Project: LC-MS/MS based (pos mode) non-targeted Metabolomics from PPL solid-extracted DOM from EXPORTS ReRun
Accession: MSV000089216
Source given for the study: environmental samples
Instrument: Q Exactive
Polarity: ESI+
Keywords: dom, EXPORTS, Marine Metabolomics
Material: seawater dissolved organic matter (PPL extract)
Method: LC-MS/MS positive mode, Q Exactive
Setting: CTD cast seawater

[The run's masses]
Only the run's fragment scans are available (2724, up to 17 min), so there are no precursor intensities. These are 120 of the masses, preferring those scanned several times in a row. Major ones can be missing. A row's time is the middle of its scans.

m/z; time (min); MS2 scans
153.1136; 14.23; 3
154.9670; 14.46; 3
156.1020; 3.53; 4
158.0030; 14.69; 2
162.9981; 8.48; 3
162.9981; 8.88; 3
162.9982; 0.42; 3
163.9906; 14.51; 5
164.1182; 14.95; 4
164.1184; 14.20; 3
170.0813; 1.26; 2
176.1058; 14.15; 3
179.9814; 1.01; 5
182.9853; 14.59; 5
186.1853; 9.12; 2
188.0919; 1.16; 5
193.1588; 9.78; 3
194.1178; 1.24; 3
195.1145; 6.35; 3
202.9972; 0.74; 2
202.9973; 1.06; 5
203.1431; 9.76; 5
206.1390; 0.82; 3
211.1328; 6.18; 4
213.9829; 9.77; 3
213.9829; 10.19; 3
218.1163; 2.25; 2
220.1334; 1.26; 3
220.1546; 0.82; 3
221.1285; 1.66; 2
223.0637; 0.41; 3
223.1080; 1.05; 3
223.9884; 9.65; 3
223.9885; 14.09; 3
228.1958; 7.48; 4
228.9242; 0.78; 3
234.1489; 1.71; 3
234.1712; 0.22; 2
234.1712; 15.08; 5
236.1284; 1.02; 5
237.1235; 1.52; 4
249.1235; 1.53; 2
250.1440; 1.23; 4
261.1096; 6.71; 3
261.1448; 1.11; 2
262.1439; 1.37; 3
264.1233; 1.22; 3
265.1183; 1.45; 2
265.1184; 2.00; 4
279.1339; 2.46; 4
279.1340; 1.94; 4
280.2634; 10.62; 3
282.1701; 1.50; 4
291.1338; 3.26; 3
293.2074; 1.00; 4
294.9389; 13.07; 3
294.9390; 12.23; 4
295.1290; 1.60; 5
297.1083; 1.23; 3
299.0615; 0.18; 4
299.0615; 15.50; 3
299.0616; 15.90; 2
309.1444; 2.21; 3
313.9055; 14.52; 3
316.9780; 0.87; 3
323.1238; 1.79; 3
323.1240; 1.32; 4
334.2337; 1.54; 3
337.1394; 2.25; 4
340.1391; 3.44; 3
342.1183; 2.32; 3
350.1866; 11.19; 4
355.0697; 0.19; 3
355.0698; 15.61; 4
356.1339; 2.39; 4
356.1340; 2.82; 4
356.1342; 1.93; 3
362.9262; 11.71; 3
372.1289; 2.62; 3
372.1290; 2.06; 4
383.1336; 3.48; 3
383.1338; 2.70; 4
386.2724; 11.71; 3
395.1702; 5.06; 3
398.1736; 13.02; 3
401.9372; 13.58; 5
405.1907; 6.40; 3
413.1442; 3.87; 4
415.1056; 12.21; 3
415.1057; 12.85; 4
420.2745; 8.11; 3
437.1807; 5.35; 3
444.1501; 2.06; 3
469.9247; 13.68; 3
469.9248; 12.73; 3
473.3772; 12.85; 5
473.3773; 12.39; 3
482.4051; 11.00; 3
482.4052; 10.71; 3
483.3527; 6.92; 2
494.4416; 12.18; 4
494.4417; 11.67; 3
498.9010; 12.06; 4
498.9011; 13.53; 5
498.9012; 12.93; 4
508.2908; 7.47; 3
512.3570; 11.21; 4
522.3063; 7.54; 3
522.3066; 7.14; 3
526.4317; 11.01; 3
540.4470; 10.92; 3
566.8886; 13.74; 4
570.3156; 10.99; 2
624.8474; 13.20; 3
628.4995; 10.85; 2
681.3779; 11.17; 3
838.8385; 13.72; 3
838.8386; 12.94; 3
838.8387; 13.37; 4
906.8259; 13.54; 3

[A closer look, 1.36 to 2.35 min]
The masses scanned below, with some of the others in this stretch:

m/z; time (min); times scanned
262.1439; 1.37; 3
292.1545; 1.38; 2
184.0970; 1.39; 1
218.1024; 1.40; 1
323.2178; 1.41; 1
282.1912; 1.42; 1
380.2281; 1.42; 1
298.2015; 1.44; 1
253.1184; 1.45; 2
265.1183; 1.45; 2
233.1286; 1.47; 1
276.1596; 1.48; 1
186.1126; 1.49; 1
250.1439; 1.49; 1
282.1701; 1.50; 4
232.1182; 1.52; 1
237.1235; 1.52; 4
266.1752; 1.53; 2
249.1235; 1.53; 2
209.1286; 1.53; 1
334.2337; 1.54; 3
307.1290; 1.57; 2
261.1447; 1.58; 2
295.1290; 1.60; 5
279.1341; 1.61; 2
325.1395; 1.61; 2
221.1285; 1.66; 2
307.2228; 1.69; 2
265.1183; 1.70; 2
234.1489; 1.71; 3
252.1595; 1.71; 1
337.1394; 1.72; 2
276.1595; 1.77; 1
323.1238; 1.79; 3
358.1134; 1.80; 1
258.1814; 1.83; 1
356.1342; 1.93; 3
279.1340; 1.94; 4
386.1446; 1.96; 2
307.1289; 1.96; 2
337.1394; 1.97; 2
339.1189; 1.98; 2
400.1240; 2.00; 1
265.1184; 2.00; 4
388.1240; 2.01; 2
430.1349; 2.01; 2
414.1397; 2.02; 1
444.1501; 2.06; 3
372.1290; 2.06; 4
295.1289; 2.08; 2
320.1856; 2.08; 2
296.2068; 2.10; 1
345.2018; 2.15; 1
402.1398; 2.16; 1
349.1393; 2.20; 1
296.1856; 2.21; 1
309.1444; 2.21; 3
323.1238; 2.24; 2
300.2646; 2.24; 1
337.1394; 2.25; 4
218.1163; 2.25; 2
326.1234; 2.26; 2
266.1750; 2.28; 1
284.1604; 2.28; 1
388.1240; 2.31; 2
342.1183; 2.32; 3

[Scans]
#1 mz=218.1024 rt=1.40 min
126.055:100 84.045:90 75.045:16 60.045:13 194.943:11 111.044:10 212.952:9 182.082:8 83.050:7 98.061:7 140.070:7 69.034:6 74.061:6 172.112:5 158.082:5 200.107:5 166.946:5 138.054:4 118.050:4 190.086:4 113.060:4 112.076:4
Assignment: The ion is C9H16NO5+. (p = 0.99).
Candidates for C9H17NO6 [M+H-H2O]+, with the chance of each:
- COCC1OC(O)C(NC(C)=O)C(O)C1O (0.16)
- COC1C(CO)OC(O)C(NC(C)=O)C1O (0.05)
- COC1C(O)C(CO)OC(O)C1NC(C)=O (0.03)
- something else (0.76)
Annotated peaks:
- 60.045: C2H6NO+
- 69.034: C4H5O+
- 74.061: C3H8NO+
- 75.045: C3H7O2+
- 83.050: C5H7O+
- 84.045: C4H6NO+
- 98.061: C5H8NO+
- 111.044: C6H7O2+
- 126.055: C6H8NO2+
- 140.070: C7H10NO2+
- 158.082: C7H12NO3+
- 182.082: C9H12NO3+

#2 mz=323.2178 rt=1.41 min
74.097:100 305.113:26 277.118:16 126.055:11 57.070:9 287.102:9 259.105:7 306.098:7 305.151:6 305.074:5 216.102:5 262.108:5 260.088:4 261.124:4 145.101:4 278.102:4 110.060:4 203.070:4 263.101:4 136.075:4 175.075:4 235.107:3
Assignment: By mass alone: 74.097 C4H12N+, 57.070 C4H9+. No formula scored well. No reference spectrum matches.

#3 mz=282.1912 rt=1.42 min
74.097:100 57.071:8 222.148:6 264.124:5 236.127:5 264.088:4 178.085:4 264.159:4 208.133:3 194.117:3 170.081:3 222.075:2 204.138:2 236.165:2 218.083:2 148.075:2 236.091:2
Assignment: Ion formula probably C12H28NO6+. This spectrum alone may not be enough to confirm it. (p = 0.60).
Annotated peaks:
- 57.071: C4H9+

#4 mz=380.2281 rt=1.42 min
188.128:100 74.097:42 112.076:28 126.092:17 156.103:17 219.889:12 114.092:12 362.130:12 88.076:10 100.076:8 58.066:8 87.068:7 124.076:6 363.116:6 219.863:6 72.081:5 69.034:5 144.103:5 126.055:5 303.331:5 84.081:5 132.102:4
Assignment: Ion formula probably C17H34NO8+. This spectrum alone may not be enough to confirm it. (p = 0.60).
Annotated peaks:
- 69.034: C4H5O+
- 156.103: C8H14NO2+
- 188.128: C9H18NO3+

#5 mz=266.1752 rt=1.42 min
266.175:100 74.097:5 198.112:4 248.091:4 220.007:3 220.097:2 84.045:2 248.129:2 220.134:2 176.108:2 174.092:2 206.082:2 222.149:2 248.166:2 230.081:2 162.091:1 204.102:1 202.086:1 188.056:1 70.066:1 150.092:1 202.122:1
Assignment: Likely formula C15H23NO3 ([M+H]+, ion C15H24NO3+). (p = 0.91).
Annotated peaks:
- 70.066: C4H8N+
- 74.097: C4H12N+
- 84.045: C4H6NO+
- 150.092: C9H12NO+
- 162.091: C10H12NO+
- 176.108: C11H14NO+
- 198.112: C10H16NO3+
- 202.122: C13H16NO+
- 204.102: C12H14NO2+
- 220.134: C13H18NO2+
- 222.149: C13H20NO2+
- 266.175: precursor

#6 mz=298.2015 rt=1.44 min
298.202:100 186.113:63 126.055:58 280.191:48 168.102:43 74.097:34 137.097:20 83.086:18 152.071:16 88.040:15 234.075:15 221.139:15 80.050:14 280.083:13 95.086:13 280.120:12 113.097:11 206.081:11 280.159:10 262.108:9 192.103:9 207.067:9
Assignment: The ion is C16H28NO4+. (p = 1.00).
Annotated peaks:
- 74.097: C4H12N+
- 80.050: C5H6N+
- 83.086: C6H11+
- 88.040: C3H6NO2+
- 95.086: C7H11+
- 113.097: C7H13O+
- 126.055: C6H8NO2+
- 137.097: C9H13O+
- 152.071: C8H10NO2+
- 168.102: C9H14NO2+
- 186.113: C9H16NO3+
- 280.191: C16H26NO3+
- 298.202: precursor

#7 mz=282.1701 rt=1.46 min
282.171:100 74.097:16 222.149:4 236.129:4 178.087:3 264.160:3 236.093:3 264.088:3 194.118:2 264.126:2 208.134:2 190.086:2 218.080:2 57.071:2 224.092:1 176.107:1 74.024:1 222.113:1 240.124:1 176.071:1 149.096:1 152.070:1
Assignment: Likely formula C15H23NO4 ([M+H]+, ion C15H24NO4+). (p = 0.79).
Annotated peaks:
- 57.071: C4H9+
- 74.024: C2H4NO2+
- 74.097: C4H12N+
- 149.096: C10H13O+
- 152.070: C8H10NO2+
- 176.107: C11H14NO+
- 178.087: C10H12NO2+
- 194.118: C11H16NO2+
- 208.134: C12H18NO2+
- 222.113: C12H16NO3+
- 222.149: C13H20NO2+
- 224.092: C11H14NO4+
- 236.129: C13H18NO3+
- 240.124: C12H18NO4+
- 264.160: C15H22NO3+
- 282.171: precursor

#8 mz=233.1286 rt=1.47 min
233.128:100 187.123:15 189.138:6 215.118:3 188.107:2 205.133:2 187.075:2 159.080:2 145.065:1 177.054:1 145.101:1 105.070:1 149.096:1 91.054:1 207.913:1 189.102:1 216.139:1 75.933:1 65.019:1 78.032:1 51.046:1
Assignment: Likely formula C13H16N2O2 ([M+H]+, ion C13H17N2O2+). (p = 0.72).
Annotated peaks:
- 91.054: C7H7+
- 105.070: C8H9+
- 145.065: C10H9O+
- 145.101: C11H13+
- 149.096: C10H13O+
- 159.080: C11H11O+
- 187.123: C12H15N2+
- 188.107: C12H14NO+
- 189.102: C11H13N2O+
- 189.138: C12H17N2+
- 215.118: C13H15N2O+
- 233.128: precursor

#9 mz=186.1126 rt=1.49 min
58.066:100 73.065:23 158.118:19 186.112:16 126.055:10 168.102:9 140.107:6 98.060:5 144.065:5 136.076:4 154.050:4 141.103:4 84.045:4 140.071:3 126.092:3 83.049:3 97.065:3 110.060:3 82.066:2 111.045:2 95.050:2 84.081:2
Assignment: The ion is C9H16NO3+. (p = 0.99).
Annotated peaks:
- 58.066: C3H8N+
- 73.065: C4H9O+
- 98.060: C5H8NO+
- 126.055: C6H8NO2+
- 136.076: C8H10NO+
- 140.107: C8H14NO+
- 144.065: C6H10NO3+
- 158.118: C8H16NO2+
- 168.102: C9H14NO2+
- 186.112: precursor

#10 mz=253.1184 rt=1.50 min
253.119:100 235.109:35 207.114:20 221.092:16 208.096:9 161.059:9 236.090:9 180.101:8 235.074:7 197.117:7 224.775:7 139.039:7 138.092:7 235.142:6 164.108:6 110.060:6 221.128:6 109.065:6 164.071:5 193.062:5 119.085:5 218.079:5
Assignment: The ion is C12H17N2O4+. (p = 0.97).
Candidates for C12H16N2O4 [M+H]+, with the chance of each:
- CN1C(=O)NC(=O)C(C)(C2=CC(O)CCC2)C1=O (0.15)
- 3-Hydroxyhexobarbital, CN1C(=O)N(O)C(=O)C(C)(C2=CCCCC2)C1=O (0.07)
- something else (0.78)
Annotated peaks:
- 109.065: C7H9O+
- 110.060: C6H8NO+
- 119.085: C9H11+
- 138.092: C8H12NO+
- 139.039: C7H7O3+
- 164.071: C9H10NO2+
- 164.108: C10H14NO+
- 193.062: C9H9N2O3+
- 207.114: C11H15N2O2+
- 221.092: C11H13N2O3+
- 235.109: C12H15N2O3+
- 253.119: precursor

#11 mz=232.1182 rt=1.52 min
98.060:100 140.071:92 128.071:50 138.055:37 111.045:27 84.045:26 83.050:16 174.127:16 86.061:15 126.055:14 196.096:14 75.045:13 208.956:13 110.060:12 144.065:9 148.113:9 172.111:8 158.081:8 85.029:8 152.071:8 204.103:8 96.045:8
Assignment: The ion is C10H18NO5+. (p = 0.99).
Annotated peaks:
- 75.045: C3H7O2+
- 83.050: C5H7O+
- 84.045: C4H6NO+
- 85.029: C4H5O2+
- 86.061: C4H8NO+
- 96.045: C5H6NO+
- 98.060: C5H8NO+
- 110.060: C6H8NO+
- 111.045: C6H7O2+
- 126.055: C6H8NO2+
- 128.071: C6H10NO2+
- 138.055: C7H8NO2+
- 140.071: C7H10NO2+
- 144.065: C6H10NO3+
- 152.071: C8H10NO2+
- 158.081: C7H12NO3+
- 196.096: C10H14NO3+

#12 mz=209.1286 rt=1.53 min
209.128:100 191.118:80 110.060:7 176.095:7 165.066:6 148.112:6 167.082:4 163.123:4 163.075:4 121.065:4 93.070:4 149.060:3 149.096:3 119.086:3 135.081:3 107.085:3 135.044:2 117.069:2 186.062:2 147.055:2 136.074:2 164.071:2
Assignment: The ion is C11H17N2O2+. (p = 0.99).
Annotated peaks:
- 93.070: C7H9+
- 110.060: C6H8NO+
- 121.065: C8H9O+
- 148.112: C10H14N+
- 149.060: C9H9O2+
- 149.096: C10H13O+
- 163.123: C10H15N2+
- 165.066: C8H9N2O2+
- 167.082: C8H11N2O2+
- 191.118: C11H15N2O+
- 209.128: precursor

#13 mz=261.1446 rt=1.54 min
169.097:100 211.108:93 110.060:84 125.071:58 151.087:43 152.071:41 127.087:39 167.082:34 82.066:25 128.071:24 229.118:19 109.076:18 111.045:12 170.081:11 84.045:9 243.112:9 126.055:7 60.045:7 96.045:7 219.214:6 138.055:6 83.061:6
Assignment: Likely formula C11H20N2O5 ([M+H]+, ion C11H21N2O5+). (p = 0.99). Class: Organooxygen compounds.
Annotated peaks:
- 60.045: C2H6NO+
- 82.066: C5H8N+
- 83.061: C4H7N2+
- 84.045: C4H6NO+
- 96.045: C5H6NO+
- 109.076: C6H9N2+
- 110.060: C6H8NO+
- 111.045: C6H7O2+
- 125.071: C6H9N2O+
- 126.055: C6H8NO2+
- 127.087: C6H11N2O+
- 128.071: C6H10NO2+
- 138.055: C7H8NO2+
- 151.087: C8H11N2O+
- 152.071: C8H10NO2+
- 167.082: C8H11N2O2+
- 169.097: C8H13N2O2+
- 170.081: C8H12NO3+
- 211.108: C10H15N2O3+
- 229.118: C10H17N2O4+

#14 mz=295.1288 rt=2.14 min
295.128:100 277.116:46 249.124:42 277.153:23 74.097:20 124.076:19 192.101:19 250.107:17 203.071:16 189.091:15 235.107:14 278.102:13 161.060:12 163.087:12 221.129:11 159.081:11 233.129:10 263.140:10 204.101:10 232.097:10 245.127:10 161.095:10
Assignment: Losses from the precursor: CH2O2 to 249.124, C2H4O2 to 235.107, C2H2O3 to 221.129, C5H8O4 to 163.087. By mass alone: 159.081 C11H11O+, 124.076 C7H10NO+, 74.097 C4H12N+. No formula scored well. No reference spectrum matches.

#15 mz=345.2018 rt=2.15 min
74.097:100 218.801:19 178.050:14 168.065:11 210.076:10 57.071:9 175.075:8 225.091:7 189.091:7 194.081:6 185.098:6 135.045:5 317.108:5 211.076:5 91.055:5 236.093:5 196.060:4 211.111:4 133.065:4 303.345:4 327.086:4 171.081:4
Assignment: By mass alone: 74.097 C4H12N+. Candidate ion formulas, none certain: C16H29N2O6+, score 0.15. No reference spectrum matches.

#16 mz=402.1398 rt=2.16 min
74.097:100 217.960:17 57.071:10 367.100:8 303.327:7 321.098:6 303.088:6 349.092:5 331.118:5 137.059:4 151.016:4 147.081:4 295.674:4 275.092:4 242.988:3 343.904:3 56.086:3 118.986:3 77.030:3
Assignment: Ion formula probably C17H24NO10+. This ion alone may not settle the call. (p = 0.76).
Annotated peaks:
- 57.071: C4H9+
- 74.097: C4H12N+
- 303.088: C16H15O6+
- 321.098: C16H17O7+

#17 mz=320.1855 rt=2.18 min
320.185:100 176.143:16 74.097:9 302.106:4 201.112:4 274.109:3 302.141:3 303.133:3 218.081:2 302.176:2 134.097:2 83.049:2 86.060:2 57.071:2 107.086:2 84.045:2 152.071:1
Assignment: Ion formula probably C18H26NO4+. (p = 0.69).
Annotated peaks:
- 57.071: C4H9+
- 74.097: C4H12N+
- 83.049: C5H7O+
- 84.045: C4H6NO+
- 86.060: C4H8NO+
- 107.086: C8H11+
- 134.097: C9H12N+
- 152.071: C8H10NO2+
- 176.143: C12H18N+
- 201.112: C10H17O4+
- 218.081: C12H12NO3+
- 302.176: C18H24NO3+
- 320.185: precursor

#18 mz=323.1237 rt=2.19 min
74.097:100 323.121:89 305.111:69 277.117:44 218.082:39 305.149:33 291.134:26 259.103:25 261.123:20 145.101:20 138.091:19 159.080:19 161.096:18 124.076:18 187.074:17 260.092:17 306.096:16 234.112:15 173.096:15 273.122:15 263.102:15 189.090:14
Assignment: By mass alone: 145.101 C11H13+, 124.076 C7H10NO+, 74.097 C4H12N+. No formula scored well. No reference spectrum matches.

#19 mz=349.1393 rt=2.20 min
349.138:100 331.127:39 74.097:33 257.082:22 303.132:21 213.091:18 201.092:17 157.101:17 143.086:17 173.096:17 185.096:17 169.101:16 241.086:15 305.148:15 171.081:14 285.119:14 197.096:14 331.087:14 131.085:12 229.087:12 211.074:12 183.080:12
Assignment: By mass alone: 157.101 C12H13+, 143.086 C11H11+, 74.097 C4H12N+. No formula scored well. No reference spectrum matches.

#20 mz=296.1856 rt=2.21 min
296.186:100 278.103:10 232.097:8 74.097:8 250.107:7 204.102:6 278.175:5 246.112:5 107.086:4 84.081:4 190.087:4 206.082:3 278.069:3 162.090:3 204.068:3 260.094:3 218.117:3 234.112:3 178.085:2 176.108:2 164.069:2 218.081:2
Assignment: Ion formula probably C16H26NO4+. A better scan would help confirm this.

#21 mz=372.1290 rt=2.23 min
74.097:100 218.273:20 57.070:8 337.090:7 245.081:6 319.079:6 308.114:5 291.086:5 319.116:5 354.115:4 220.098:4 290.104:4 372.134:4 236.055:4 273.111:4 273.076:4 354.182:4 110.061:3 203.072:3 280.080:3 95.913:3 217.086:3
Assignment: The ion is C16H22NO9+. A better scan would help confirm this. (p = 0.92).
Annotated peaks:
- 57.070: C4H9+
- 74.097: C4H12N+
- 245.081: C14H13O4+
- 291.086: C15H15O6+
- 308.114: C15H18NO6+
- 372.134: precursor

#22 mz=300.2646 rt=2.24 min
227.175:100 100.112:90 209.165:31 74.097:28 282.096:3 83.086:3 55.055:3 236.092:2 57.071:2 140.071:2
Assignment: Candidate ion formulas, none certain: C16H34N3O2+, score 0.57. The first would be C16H33N3O2 as [M+H]+. Assuming C16H34N3O2+: assigned ions: 227.175 C12H23N2O2+, 100.112 C6H14N+, 74.097 C4H12N+. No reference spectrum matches.

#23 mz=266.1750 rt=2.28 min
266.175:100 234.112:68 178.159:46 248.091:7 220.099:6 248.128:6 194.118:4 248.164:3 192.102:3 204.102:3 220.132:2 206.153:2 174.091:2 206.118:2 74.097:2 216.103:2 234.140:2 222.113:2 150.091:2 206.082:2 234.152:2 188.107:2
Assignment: The ion is C15H24NO3+.

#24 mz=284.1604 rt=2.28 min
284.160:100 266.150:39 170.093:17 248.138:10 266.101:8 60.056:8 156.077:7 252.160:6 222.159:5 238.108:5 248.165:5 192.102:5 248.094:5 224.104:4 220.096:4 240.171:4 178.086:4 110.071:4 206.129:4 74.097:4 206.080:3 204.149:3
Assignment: Ion formula probably C13H22N3O4+. This ion alone may not settle the call. (p = 0.59).
Annotated peaks:
- 74.097: C4H12N+
- 110.071: C5H8N3+
- 156.077: C6H10N3O2+
- 170.093: C7H12N3O2+
- 178.086: C10H12NO2+
- 192.102: C11H14NO2+
- 206.129: C11H16N3O+
- 224.104: C10H14N3O3+
- 238.108: C12H16NO4+
- 240.171: C12H22N3O2+
- 266.150: C13H20N3O3+
- 284.160: precursor

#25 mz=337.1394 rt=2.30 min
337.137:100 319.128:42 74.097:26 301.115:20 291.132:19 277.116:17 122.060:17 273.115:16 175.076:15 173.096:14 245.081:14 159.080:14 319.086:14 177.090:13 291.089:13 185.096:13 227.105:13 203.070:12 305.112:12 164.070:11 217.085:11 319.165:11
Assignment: By mass alone: 74.097 C4H12N+. No formula scored well. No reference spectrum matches.

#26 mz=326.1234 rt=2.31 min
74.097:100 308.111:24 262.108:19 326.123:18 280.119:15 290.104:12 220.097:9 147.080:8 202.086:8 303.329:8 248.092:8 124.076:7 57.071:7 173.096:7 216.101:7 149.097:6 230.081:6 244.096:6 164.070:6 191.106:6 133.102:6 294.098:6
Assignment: Likely formula C15H19NO7 ([M+H]+, ion C15H20NO7+). (p = 0.89).
Annotated peaks:
- 57.071: C4H9+
- 74.097: C4H12N+
- 124.076: C7H10NO+
- 133.102: C10H13+
- 147.080: C10H11O+
- 149.097: C10H13O+
- 164.070: C9H10NO2+
- 173.096: C12H13O+
- 202.086: C12H12NO2+
- 220.097: C12H14NO3+
- 230.081: C13H12NO3+
- 248.092: C13H14NO4+
- 262.108: C14H16NO4+
- 280.119: C14H18NO5+
- 290.104: C15H16NO5+
- 294.098: C14H16NO6+
- 326.123: precursor

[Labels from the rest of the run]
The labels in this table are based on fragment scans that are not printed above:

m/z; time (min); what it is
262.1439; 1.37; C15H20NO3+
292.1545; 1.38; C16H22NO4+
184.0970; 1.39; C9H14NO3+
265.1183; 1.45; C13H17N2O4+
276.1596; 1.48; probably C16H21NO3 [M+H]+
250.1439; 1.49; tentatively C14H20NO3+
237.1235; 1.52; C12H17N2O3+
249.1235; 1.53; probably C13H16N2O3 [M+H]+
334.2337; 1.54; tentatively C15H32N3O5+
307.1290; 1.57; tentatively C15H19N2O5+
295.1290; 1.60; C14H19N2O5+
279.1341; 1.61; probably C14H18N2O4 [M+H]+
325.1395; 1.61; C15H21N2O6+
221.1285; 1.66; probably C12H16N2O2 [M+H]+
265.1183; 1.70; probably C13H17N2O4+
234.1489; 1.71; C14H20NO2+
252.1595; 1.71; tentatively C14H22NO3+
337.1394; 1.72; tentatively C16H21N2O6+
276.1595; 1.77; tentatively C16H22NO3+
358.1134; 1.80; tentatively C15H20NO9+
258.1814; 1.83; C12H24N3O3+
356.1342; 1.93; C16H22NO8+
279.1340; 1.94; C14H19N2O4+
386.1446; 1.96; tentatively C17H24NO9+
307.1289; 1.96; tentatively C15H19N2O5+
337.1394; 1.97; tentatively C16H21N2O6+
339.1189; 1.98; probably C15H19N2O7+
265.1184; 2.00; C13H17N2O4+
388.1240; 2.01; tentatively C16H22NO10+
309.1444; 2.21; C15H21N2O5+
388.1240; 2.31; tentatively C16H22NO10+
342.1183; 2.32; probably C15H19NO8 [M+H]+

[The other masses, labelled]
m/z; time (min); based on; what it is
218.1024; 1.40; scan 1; C9H16NO5+
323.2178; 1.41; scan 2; unknown
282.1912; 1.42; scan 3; tentatively C12H28NO6+
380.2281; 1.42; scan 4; tentatively C17H34NO8+
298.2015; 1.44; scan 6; C16H28NO4+
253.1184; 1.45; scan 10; C12H17N2O4+
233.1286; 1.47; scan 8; probably C13H16N2O2 [M+H]+
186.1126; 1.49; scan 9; C9H16NO3+
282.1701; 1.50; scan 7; probably C15H23NO4 [M+H]+
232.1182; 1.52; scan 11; C10H18NO5+
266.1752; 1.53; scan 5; probably C15H23NO3 [M+H]+
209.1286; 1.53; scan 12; C11H17N2O2+
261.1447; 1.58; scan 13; probably C11H20N2O5 [M+H]+
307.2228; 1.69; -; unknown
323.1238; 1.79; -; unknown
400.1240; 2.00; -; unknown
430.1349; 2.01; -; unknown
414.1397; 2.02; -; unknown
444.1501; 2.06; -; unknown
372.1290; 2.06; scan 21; probably C16H22NO9+
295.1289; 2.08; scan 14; unknown
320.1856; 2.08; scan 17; tentatively C18H26NO4+
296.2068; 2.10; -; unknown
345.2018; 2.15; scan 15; unknown
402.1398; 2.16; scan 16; tentatively C17H24NO10+
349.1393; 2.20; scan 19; unknown
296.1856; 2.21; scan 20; tentatively C16H26NO4+
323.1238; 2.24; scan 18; unknown
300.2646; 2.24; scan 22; unknown
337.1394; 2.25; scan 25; unknown
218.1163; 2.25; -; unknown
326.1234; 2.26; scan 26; probably C15H19NO7 [M+H]+
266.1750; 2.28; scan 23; probably C15H24NO3+
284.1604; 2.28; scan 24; tentatively C13H22N3O4+